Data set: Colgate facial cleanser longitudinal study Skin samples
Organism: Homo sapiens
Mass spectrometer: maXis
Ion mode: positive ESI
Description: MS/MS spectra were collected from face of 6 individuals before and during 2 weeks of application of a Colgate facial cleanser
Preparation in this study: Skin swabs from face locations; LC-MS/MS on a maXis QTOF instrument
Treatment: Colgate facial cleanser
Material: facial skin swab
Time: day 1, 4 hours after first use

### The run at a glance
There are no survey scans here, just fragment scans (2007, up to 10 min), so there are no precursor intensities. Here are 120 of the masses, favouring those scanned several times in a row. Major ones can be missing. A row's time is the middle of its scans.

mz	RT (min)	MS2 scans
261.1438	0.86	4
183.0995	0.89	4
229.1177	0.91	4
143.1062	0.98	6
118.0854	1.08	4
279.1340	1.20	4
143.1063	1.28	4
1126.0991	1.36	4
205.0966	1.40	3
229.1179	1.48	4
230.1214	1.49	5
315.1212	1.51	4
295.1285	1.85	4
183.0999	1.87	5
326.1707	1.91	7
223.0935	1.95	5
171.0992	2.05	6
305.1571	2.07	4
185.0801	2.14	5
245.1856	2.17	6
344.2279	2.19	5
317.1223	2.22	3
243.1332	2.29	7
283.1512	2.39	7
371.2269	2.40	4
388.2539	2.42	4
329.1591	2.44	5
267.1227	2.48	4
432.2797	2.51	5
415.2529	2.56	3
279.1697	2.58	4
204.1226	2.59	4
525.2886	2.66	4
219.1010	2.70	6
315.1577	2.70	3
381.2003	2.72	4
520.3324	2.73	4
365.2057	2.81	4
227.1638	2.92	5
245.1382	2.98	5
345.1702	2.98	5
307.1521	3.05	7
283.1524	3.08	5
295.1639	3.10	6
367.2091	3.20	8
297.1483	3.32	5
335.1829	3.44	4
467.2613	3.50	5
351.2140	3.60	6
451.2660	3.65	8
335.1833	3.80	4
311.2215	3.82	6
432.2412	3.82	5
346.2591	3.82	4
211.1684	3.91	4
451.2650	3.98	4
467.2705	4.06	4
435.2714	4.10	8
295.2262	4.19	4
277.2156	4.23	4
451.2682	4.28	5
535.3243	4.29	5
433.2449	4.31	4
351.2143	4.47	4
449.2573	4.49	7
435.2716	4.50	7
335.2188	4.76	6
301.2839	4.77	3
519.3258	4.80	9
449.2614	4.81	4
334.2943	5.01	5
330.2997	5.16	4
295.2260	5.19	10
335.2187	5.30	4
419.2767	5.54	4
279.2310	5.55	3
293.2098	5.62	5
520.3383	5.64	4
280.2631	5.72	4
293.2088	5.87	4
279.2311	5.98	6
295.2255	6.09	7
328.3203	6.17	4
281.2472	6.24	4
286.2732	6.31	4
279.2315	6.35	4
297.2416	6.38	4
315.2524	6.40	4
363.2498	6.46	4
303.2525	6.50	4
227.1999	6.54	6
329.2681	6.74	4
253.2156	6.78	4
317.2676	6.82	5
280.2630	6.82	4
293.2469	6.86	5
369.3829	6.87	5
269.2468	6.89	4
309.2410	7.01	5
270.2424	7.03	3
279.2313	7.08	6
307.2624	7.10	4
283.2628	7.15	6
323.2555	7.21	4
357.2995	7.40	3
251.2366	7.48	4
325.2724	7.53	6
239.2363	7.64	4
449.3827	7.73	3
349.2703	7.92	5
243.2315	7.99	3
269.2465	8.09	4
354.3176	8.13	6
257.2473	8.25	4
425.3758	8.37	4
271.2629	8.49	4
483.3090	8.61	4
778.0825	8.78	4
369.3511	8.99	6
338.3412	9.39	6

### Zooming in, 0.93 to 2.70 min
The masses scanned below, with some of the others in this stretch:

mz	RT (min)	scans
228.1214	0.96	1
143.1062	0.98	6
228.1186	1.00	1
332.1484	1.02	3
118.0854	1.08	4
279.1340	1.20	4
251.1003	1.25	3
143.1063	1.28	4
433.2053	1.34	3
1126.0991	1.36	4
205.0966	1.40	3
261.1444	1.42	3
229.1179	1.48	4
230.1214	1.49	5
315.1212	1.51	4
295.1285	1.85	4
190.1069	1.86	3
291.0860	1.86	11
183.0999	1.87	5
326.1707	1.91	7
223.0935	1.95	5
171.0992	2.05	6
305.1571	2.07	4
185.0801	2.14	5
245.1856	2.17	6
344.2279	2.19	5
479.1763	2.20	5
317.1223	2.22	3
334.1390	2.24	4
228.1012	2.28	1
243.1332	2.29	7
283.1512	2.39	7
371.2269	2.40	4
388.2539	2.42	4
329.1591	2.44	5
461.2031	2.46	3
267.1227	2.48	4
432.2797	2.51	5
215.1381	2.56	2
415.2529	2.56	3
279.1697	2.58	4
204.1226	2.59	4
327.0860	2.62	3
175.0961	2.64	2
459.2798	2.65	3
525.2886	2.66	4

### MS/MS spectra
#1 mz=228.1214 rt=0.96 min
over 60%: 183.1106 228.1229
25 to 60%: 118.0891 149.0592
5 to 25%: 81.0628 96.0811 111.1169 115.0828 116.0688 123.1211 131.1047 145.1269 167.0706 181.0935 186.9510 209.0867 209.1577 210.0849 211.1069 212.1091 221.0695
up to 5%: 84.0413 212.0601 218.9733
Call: By mass alone: 111.1169 C8H15+, 96.0811 C6H10N+.

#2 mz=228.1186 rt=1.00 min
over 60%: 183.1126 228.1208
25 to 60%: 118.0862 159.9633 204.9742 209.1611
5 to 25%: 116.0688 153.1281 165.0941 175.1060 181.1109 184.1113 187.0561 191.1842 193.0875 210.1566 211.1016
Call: By mass alone: 153.1281 C10H17O+, 118.0862 C5H12NO2+.

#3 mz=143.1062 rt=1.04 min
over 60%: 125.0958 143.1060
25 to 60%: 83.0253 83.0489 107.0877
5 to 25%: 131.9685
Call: C8H15O2+; most likely C8H14O2 as [M+H]+. No structure assigned. Estimated probability 0.97.
Fragment ions: 83.0489 C5H7O+; 125.0958 C8H13O+; 143.1060 C8H15O2+ precursor
Chance of each structure for C8H14O2 [M+H]+: gamma-Octanolactone, CCCCC1CCC(=O)O1 (37%); 5-methyl-3-prop-2-enyloxolan-2-ol, C=CCC1CC(C)OC1O (5%); 6-prop-2-enyloxan-2-ol, C=CCC1CCCC(O)O1 (3%); other (55%)

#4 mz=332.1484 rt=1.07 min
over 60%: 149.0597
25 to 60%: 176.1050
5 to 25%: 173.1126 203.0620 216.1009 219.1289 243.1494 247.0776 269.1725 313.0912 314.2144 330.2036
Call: The ion is C18H22NO5+. Estimated probability 0.92.
Fragment ions: 149.0597 C9H9O2+; 216.1009 C13H14NO2+

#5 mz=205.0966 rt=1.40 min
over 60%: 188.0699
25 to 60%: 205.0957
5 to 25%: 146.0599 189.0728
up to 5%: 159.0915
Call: The ion is C11H13N2O2+. Estimated probability 1.00. Class: Indoles and derivatives.
Fragment ions: 146.0599 C9H8NO+; 188.0699 C11H10NO2+; 205.0957 C11H13N2O2+ precursor

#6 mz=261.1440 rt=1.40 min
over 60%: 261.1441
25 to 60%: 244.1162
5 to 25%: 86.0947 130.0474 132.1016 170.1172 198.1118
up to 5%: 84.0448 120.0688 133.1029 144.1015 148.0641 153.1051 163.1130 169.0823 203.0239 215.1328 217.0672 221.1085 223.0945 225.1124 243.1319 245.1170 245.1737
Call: Formula C11H20N2O5, ion [M+H]+. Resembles gamma-Glutamylleucine (CC(C)CC(N=C(O)CCC(N)C(=O)O)C(=O)O) but not peak for peak; possibly an isomer. Class: Carboxylic acids and derivatives.
Fragment ions: 84.0448 C4H6NO+; 132.1016 C6H14NO2+; 169.0823 C4H13N2O5+; 170.1172 C9H16NO2+; 198.1118 C10H16NO3+; 243.1319 C11H19N2O4+; 244.1162 C11H18NO5+; 261.1441 C11H21N2O5+ precursor

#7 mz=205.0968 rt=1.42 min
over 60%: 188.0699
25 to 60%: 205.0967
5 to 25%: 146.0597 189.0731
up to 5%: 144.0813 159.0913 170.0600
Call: The ion is C11H13N2O2+. Estimated probability 1.00. Class: Indoles and derivatives.
Fragment ions: 146.0597 C9H8NO+; 159.0913 C10H11N2+; 188.0699 C11H10NO2+; 205.0967 C11H13N2O2+ precursor

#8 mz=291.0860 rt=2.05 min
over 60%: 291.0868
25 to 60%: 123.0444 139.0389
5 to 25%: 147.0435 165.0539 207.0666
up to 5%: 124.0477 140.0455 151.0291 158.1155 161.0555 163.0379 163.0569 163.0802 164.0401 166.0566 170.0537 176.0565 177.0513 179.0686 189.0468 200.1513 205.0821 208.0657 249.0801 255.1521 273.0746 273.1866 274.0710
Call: Tentative: epicatechin (C15H14O6, [M+H]+), Oc1cc(O)c2c(c1)OC(c1ccc(O)c(O)c1)C(O)C2, or a close isomer. Could also be 3`,4,4`,5,7-Pentahydroxyflavan (Oc1cc(O)c2c(c1)OC(c1ccc(O)c(O)c1)CC2O).
Fragment ions: 123.0444 C7H7O2+; 139.0389 C7H7O3+; 147.0435 C9H7O2+; 163.0379 C9H7O3+; 165.0539 C9H9O3+; 179.0686 C10H11O3+; 207.0666 C11H11O4+; 273.0746 C15H13O5+; 291.0868 C15H15O6+ precursor

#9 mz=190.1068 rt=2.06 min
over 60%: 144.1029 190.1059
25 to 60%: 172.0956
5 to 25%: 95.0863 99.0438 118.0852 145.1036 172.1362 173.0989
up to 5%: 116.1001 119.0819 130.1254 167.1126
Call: The ion is C8H16NO4+. Estimated probability 1.00. Class: Carboxylic acids and derivatives.
Fragment ions: 95.0863 C7H11+; 99.0438 C5H7O2+; 118.0852 C5H12NO2+; 144.1029 C7H14NO2+; 172.0956 C8H14NO3+; 190.1059 C8H16NO4+ precursor

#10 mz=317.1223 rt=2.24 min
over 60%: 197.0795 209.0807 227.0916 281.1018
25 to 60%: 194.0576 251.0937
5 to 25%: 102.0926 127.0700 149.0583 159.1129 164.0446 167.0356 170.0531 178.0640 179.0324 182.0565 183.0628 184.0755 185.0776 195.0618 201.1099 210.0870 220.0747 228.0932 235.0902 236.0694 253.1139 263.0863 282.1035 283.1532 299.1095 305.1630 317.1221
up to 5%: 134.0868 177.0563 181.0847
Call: The ion is C14H21O8+. Possibly formed in the source. Estimated probability 0.98.
Fragment ions: 149.0583 C9H9O2+; 181.0847 C10H13O3+; 197.0795 C10H13O4+; 209.0807 C11H13O4+; 227.0916 C11H15O5+; 281.1018 C14H17O6+; 299.1095 C14H19O7+; 317.1221 C14H21O8+ precursor

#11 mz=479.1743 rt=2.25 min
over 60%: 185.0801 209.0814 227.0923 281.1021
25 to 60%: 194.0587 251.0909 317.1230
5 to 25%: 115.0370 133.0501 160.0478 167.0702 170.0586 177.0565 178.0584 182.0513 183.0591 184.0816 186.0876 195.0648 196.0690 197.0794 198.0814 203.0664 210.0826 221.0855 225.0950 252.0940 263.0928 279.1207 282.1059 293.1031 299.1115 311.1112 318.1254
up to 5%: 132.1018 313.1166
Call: Formula C20H30O13, ion [M+H]+. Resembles Kelampayoside A (COc1cc(OC2OC(COC3OCC(O)(CO)C3O)C(O)C(O)C2O)cc(OC)c1OC) but not peak for peak; possibly an isomer.
Fragment ions: 133.0501 C5H9O4+; 167.0702 C9H11O3+; 185.0801 C9H13O4+; 197.0794 C10H13O4+; 209.0814 C11H13O4+; 227.0923 C11H15O5+; 251.0909 C13H15O5+; 263.0928 C14H15O5+; 281.1021 C14H17O6+; 299.1115 C14H19O7+; 311.1112 C15H19O7+

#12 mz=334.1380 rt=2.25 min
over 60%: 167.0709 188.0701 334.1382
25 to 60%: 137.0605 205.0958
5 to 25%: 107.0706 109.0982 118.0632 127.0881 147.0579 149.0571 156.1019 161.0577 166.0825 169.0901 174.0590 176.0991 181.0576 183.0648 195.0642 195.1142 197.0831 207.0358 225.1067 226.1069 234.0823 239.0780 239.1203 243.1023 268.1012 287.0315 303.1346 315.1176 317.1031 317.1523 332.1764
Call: [M+H]+ of C16H19N3O5; a weak lead is Golotimod, NC(CCC(=O)NC(Cc1c[nH]c2ccccc12)C(=O)O)C(=O)O or something close to it. Estimated probability 0.51.
Fragment ions: 107.0706 C4H11O3+; 137.0605 C8H9O2+; 156.1019 C8H14NO2+; 166.0825 C4H12N3O4+; 167.0709 C9H11O3+; 183.0648 C9H11O4+; 188.0701 C11H10NO2+; 195.0642 C10H11O4+; 205.0958 C11H13N2O2+; 226.1069 C11H16NO4+; 243.1023 C15H15O3+; 334.1382 C16H20N3O5+ precursor
Chance of each structure for C16H19N3O5 [M+H]+: Golotimod, NC(CCC(=O)NC(Cc1c[nH]c2ccccc12)C(=O)O)C(=O)O (25%); other (75%)

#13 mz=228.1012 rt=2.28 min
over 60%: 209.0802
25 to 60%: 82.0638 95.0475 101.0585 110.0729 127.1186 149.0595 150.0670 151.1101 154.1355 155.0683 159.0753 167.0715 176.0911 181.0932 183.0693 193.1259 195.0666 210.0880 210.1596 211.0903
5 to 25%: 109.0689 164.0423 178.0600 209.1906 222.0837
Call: C14H14NO2+; most likely C14H13NO2 as [M+H]+. No structure assigned. Some main peaks are unassigned, so the spectrum may be mixed.

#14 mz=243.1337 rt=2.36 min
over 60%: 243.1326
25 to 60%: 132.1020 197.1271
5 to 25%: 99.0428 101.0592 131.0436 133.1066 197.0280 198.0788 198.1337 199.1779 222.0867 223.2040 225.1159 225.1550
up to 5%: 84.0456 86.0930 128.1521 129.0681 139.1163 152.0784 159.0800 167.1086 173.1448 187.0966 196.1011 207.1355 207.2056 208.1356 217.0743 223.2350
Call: C11H19N2O4+; most likely C11H18N2O4 as [M+H]+. No structure assigned. Estimated probability 0.95.
Fragment ions: 99.0428 C5H7O2+; 101.0592 C5H9O2+; 131.0436 C4H7N2O3+; 132.1020 C6H14NO2+; 187.0966 C9H15O4+; 197.1271 C10H17N2O2+; 243.1326 C11H19N2O4+ precursor
Chance of each structure for C11H18N2O4 [M+H]+: Pyroglutamylleucine, CC(C)CC(NC(=O)C1CCC(=O)N1)C(=O)O (37%); 2-[(5-oxopyrrolidine-2-carbonyl)amino]hexanoic acid, CCCCC(NC(=O)C1CCC(=O)N1)C(=O)O (8%); PyroglutamylIsoleucine, CCC(C)C(NC(=O)C1CCC(=O)N1)C(=O)O (7%); other (48%)

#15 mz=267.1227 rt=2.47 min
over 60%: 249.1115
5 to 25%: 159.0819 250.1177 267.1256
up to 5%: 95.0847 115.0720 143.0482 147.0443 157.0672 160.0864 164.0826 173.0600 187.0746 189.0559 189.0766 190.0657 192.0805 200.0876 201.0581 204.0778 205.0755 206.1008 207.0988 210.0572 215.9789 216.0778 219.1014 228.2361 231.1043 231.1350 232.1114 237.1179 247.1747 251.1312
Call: C14H19O5+; most likely C14H18O5 as [M+H]+. No structure assigned. Estimated probability 0.92.
Fragment ions: 249.1115 C14H17O4+

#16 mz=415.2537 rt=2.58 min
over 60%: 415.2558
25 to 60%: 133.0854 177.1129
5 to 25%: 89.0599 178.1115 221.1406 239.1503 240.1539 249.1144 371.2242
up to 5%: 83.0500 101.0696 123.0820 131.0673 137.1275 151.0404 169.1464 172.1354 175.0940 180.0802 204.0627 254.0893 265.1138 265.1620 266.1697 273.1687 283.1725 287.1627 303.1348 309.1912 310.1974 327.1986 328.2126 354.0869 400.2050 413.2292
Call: Tentative: Nonaethylene glycol (C18H38O10, [M+H]+), OCCOCCOCCOCCOCCOCCOCCOCCOCCO, or a close isomer. Compound class: Organooxygen compounds.
Fragment ions: 89.0599 C4H9O2+; 133.0854 C6H13O3+; 177.1129 C8H17O4+; 239.1503 C10H23O6+; 265.1620 C12H25O6+; 283.1725 C12H27O7+; 309.1912 C14H29O7+; 327.1986 C14H31O8+; 371.2242 C16H35O9+; 415.2558 C18H39O10+ precursor

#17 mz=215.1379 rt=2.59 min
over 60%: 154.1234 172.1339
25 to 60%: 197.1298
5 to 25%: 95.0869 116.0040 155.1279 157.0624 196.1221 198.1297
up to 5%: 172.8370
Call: C10H19N2O3+; most likely C10H18N2O3 as [M+H]+. No structure assigned. Estimated probability 0.95.
Fragment ions: 154.1234 C9H16NO+; 172.1339 C9H18NO2+; 197.1298 C10H17N2O2+
Chance of each structure for C10H18N2O3 [M+H]+: Dethiobiotin, CC1NC(=O)NC1CCCCCC(=O)O (38%); 2-[1-[(carbamoylamino)methyl]cyclohexyl]acetic acid, NC(=O)NCC1(CC(=O)O)CCCCC1 (16%); other (46%)

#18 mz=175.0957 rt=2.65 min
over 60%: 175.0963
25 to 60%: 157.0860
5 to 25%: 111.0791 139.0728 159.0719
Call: C8H15O4+; most likely C8H14O4 as [M+H]+. No structure assigned. Estimated probability 0.99.
Fragment ions: 111.0791 C7H11O+; 157.0860 C8H13O3+; 175.0963 C8H15O4+ precursor
Chance of each structure for C8H14O4 [M+H]+: Suberic acid, O=C(O)CCCCCCC(=O)O (20%); other (80%)

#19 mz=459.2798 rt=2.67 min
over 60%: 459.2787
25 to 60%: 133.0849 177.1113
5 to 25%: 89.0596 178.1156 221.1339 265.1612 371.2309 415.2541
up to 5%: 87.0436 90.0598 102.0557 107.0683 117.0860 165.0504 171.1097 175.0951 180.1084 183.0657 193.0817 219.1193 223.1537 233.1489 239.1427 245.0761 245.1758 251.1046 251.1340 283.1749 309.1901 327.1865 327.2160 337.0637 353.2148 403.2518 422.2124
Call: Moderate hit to decaethylene glycol, OCCOCCOCCOCCOCCOCCOCCOCCOCCOCCO; C20H42O11 as [M+H]+. The formula is firmer than the structure. Compound class: Organooxygen compounds.
Fragment ions: 87.0436 C4H7O2+; 89.0596 C4H9O2+; 133.0849 C6H13O3+; 175.0951 C8H15O4+; 177.1113 C8H17O4+; 221.1339 C17H17+; 223.1537 C10H23O5+; 283.1749 C12H27O7+; 309.1901 C14H29O7+; 353.2148 C16H33O8+; 415.2541 C18H39O10+; 459.2787 C20H43O11+ precursor

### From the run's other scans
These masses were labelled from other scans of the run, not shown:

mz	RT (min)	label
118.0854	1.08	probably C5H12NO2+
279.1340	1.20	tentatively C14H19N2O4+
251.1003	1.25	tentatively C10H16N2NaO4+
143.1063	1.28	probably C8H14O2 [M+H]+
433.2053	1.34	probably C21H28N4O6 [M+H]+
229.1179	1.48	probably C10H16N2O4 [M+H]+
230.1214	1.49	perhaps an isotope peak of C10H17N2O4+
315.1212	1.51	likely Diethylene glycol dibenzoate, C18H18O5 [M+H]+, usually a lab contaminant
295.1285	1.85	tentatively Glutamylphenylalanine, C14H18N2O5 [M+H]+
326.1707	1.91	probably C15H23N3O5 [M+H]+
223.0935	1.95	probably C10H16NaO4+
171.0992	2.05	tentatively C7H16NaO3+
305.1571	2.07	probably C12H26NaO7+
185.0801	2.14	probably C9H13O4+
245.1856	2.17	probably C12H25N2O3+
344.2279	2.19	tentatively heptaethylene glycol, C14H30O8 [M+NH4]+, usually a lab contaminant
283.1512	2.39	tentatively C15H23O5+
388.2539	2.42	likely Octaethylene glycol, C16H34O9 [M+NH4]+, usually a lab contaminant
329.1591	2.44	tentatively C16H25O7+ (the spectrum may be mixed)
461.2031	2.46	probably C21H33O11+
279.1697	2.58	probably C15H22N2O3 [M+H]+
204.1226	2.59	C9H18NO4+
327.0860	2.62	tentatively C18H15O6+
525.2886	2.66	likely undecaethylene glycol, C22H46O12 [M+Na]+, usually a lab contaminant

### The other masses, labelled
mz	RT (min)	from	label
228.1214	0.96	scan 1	unassigned
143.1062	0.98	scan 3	probably C8H14O2 [M+H]+
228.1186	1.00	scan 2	unassigned
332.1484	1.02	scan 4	C18H22NO5+
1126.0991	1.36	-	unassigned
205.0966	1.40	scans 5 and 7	C11H13N2O2+
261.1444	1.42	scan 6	tentatively gamma-Glutamylleucine or an isomer, C11H20N2O5 [M+H]+
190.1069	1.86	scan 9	C8H16NO4+
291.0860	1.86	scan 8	tentatively epicatechin or an isomer, C15H14O6 [M+H]+
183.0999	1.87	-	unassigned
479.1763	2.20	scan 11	tentatively Kelampayoside A or an isomer, C20H30O13 [M+H]+
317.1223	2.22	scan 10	C14H21O8+
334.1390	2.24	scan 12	tentatively Golotimod or an isomer, C16H19N3O5 [M+H]+
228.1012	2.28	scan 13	probably C14H13NO2 [M+H]+ (the spectrum may be mixed)
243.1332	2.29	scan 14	probably C11H18N2O4 [M+H]+
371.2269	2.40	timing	probably [M+H]+ of the molecule that gives 388.2539 (likely Octaethylene glycol), usually a lab contaminant
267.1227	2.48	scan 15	probably C14H18O5 [M+H]+
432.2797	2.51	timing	probably [M+NH4]+ of the molecule that gives 415.2529 (tentatively Nonaethylene glycol or an isomer), usually a lab contaminant
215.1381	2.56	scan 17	probably C10H18N2O3 [M+H]+
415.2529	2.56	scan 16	tentatively Nonaethylene glycol or an isomer, C18H38O10 [M+H]+, usually a lab contaminant
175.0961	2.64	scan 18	probably C8H14O4 [M+H]+
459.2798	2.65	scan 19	tentatively decaethylene glycol or an isomer, C20H42O11 [M+H]+, usually a lab contaminant

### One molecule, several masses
- At 2.42 min, 2 masses probably come from one molecule, likely Octaethylene glycol (C16H34O9), usually a lab contaminant: 388.2539 [M+NH4]+ and 371.2269 [M+H]+.
- At 2.56 min, 2 masses probably come from one molecule, tentatively Nonaethylene glycol or an isomer (C18H38O10), usually a lab contaminant: 415.2529 [M+H]+ and 432.2797 [M+NH4]+.